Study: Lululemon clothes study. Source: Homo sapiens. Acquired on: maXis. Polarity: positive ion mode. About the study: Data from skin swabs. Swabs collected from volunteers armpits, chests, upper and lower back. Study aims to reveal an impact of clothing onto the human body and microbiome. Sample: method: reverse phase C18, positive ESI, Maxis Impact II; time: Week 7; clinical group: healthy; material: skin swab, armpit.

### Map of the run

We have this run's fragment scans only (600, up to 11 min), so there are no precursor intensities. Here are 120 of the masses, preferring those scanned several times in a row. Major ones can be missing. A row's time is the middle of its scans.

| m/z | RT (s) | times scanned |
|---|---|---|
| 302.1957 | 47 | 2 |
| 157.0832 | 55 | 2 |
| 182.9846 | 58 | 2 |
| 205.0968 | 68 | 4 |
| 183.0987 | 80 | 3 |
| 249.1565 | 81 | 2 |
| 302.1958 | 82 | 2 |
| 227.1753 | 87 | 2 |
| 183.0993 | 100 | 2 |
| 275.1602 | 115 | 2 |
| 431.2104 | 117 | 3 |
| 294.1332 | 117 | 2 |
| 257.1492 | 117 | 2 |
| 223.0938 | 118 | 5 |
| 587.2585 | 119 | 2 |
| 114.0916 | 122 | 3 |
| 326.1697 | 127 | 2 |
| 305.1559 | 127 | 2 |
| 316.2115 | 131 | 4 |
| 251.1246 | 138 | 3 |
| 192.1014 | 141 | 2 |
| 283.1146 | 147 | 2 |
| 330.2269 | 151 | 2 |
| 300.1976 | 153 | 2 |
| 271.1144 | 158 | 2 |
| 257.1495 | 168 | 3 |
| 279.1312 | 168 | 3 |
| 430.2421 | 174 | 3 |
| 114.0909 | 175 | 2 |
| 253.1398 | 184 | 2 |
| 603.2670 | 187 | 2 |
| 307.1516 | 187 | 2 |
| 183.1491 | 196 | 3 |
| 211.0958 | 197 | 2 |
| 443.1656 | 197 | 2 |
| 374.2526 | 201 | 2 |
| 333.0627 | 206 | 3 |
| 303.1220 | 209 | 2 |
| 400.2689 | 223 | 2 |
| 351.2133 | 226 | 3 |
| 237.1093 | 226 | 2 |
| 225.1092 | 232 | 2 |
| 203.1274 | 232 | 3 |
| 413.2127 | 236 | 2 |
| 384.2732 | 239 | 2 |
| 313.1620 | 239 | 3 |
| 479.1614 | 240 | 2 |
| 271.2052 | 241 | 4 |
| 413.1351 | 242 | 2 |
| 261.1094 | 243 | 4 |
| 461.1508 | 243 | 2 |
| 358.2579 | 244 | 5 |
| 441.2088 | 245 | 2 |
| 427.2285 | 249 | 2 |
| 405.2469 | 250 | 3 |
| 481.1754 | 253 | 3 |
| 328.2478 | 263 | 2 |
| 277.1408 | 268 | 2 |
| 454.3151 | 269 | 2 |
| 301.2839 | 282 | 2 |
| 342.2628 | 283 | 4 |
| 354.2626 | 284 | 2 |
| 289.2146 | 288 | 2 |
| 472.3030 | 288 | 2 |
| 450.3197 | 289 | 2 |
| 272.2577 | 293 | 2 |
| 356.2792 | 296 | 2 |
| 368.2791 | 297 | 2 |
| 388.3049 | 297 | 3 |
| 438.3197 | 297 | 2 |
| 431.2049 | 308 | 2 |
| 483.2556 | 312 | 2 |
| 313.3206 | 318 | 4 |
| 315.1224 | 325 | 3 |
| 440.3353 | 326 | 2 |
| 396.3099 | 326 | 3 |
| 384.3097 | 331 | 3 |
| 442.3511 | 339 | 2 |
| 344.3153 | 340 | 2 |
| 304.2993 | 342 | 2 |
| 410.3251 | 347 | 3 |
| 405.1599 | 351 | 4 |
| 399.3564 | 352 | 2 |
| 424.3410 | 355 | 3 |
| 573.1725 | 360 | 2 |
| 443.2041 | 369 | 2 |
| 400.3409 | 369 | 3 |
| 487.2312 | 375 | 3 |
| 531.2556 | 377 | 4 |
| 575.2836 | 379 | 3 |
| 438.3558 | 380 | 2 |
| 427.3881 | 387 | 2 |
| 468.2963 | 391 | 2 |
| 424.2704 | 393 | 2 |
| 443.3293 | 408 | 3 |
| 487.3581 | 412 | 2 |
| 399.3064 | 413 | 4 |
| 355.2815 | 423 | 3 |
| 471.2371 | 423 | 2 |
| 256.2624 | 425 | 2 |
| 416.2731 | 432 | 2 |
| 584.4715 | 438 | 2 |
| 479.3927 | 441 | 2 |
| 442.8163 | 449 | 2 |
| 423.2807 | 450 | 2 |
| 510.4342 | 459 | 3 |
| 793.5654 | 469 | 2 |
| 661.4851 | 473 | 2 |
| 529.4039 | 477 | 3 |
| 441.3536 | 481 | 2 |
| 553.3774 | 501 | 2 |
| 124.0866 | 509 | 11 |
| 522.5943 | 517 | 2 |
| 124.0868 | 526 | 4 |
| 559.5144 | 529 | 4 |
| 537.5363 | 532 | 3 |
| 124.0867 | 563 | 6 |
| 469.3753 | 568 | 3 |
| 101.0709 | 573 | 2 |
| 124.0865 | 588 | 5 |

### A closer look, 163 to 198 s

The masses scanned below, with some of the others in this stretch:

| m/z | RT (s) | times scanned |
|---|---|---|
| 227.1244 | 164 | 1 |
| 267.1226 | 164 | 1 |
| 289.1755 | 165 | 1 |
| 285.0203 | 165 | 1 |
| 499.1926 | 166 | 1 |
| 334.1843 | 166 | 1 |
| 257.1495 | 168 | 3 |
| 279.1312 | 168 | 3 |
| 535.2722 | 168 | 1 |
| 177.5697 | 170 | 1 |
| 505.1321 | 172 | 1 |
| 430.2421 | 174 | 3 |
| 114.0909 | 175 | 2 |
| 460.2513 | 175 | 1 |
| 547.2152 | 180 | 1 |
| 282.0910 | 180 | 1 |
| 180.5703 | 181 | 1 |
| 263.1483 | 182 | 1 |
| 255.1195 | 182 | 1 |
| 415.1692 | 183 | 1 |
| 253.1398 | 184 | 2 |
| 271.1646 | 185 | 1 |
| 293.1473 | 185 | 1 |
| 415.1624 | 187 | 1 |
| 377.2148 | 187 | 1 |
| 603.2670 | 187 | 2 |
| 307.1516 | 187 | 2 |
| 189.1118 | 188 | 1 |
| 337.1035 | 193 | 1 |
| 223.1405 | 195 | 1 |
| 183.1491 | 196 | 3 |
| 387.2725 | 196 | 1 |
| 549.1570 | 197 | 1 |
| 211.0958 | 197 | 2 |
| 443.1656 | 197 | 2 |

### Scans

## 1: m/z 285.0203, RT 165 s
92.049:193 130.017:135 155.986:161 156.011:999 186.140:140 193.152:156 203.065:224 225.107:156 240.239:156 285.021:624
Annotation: [M+H]+ of C10H9ClN4O2S; best candidate, uncertain: Sulfachloropyridazine, Nc1ccc(S(=O)(=O)Nc2ccc(Cl)nn2)cc1.

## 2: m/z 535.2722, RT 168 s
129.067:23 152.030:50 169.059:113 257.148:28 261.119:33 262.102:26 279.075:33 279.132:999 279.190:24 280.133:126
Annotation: Tentative composition C24H40N4NaO8+. Confidence 0.80.

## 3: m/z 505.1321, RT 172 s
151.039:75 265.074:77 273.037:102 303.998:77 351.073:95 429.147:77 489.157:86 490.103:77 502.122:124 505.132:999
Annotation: Composition C22H26NaO12+; not identified further. This ion alone may not settle the call.

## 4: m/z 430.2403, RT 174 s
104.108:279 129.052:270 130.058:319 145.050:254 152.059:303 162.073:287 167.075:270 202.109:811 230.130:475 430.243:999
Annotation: Tentative composition C21H36NO8+. A better scan would help confirm this.

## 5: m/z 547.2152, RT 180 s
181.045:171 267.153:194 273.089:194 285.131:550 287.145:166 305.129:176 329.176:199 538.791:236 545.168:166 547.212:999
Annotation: Tentative composition C26H36NaO11+. This ion alone may not settle the call. Confidence 0.66.
Peak assignments:
- 181.045 C7H10NaO4+
- 547.212 C26H36NaO11+ precursor

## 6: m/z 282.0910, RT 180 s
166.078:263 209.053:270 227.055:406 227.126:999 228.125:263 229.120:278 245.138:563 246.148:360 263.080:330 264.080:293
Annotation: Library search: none. No formula scored well. Losses from the precursor: H2O to 264.080.

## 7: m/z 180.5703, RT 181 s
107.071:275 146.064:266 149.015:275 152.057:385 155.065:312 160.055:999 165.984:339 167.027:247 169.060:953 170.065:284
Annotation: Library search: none. No formula scored well.

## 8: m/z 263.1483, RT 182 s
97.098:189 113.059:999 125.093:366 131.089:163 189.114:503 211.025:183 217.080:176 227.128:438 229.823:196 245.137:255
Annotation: Tentative composition C12H23O6+. A better scan would help confirm this. Confidence 0.84.
Peak assignments:
- 113.059 C6H9O2+
- 189.114 C9H17O4+ (loss of C3H6O2)
- 227.128 C12H19O4+ (loss of 2 H2O)
- 245.137 C12H21O5+ (loss of H2O)

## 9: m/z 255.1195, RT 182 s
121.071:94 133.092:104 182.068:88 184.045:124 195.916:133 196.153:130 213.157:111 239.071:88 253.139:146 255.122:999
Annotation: Tentative composition C11H20NaO5+. This ion alone may not settle the call.

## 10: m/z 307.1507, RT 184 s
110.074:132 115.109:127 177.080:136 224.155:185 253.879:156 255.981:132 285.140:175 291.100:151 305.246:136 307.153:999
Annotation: Tentative composition C17H23O5+. A better scan would help confirm this.

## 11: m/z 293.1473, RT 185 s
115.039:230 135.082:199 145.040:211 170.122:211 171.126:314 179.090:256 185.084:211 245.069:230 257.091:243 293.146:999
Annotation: Composition C13H22N2NaO4+; not identified further. This ion alone may not settle the call.

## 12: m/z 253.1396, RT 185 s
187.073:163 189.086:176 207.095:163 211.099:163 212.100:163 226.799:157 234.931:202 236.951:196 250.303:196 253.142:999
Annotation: Tentative composition C12H22NaO4+. A better scan would help confirm this.

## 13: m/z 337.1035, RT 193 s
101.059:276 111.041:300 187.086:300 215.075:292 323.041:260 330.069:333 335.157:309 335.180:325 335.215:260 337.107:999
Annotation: Tentative composition C18H18NaO5+. This ion alone may not settle the call. Some main peaks are unassigned, so the spectrum may be mixed.

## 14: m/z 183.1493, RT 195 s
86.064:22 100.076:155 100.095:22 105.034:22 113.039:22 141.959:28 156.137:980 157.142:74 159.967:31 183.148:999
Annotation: Ion C10H19N2O+, likely [M+H]+ of C10H18N2O; structure open. A better scan would help confirm this. Confidence 0.89.
Peak assignments:
- 100.076 C5H10NO+ (loss of C5H9N)
- 156.137 C9H18NO+ (loss of HCN)
- 183.148 C10H19N2O+ precursor

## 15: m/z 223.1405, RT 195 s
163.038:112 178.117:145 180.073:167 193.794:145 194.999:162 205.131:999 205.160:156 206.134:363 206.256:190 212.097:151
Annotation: Tentative composition C10H20N2NaO2+. This ion alone may not settle the call.

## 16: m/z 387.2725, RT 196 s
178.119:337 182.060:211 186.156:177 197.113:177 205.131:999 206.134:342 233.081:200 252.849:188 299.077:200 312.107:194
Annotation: Comes out with scan 14, and together they fit one molecule, C10H18N2O, as [M+H]+ there and [2M+Na]+ here. That would make the ion C20H36N4NaO2+.

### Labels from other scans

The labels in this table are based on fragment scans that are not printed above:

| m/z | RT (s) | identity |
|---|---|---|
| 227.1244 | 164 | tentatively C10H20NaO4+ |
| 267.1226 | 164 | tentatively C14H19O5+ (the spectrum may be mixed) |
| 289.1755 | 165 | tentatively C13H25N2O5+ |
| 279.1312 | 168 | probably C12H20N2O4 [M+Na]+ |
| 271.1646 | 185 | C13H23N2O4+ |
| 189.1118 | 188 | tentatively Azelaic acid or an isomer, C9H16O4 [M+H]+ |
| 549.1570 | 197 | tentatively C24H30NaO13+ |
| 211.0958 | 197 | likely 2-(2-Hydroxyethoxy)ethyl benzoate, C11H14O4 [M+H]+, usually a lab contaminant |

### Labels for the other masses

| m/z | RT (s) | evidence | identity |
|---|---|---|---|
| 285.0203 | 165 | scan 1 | tentatively Sulfachloropyridazine, C10H9ClN4O2S [M+H]+, often an added standard |
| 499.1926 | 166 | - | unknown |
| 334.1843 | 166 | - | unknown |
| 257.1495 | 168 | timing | probably [M+H]+ of the molecule that gives 279.1312 (C12H20N2O4) |
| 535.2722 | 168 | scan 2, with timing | probably [2M+Na]+ of the molecule that gives 279.1312 (C12H20N2O4) |
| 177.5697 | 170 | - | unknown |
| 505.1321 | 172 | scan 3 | probably C22H26NaO12+ |
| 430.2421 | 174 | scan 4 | tentatively C21H36NO8+ |
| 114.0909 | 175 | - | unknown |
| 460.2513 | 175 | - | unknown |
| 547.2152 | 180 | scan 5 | tentatively C26H36NaO11+ |
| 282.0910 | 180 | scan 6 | unknown |
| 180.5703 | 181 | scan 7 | unknown |
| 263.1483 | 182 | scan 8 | tentatively C12H23O6+ |
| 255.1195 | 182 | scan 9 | tentatively C11H20NaO5+ |
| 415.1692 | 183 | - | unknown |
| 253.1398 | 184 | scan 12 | tentatively C12H22NaO4+ |
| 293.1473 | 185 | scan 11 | probably C13H22N2NaO4+ |
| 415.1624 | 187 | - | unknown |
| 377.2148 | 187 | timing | probably [2M+H]+ of the molecule that gives 189.1118 (tentatively Azelaic acid or an isomer) |
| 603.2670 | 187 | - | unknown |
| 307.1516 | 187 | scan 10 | tentatively C17H23O5+ |
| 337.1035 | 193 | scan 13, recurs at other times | tentatively C18H18NaO5+ (the spectrum may be mixed) (perhaps background, or a peak's tail) |
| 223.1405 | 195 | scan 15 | tentatively C10H20N2NaO2+ |
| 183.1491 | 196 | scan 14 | probably C10H18N2O [M+H]+ |
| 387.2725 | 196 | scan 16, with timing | probably [2M+Na]+ of the molecule that gives 183.1491 (C10H18N2O) |
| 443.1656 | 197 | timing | probably [2M+Na]+ of the molecule that gives 211.0958 (likely 2-(2-Hydroxyethoxy)ethyl benzoate), usually a lab contaminant |

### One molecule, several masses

- At 168 s, 3 masses probably come from one molecule, C12H20N2O4: 279.1312 [M+Na]+, 257.1495 [M+H]+ and 535.2722 [2M+Na]+.
- At 188 s, 2 masses probably come from one molecule, tentatively Azelaic acid or an isomer (C9H16O4): 189.1118 [M+H]+ and 377.2148 [2M+H]+.
- At 196 s, 2 masses probably come from one molecule, C10H18N2O: 183.1491 [M+H]+ and 387.2725 [2M+Na]+.
- At 197 s, 2 masses probably come from one molecule, likely 2-(2-Hydroxyethoxy)ethyl benzoate (C11H14O4), usually a lab contaminant: 211.0958 [M+H]+ and 443.1656 [2M+Na]+.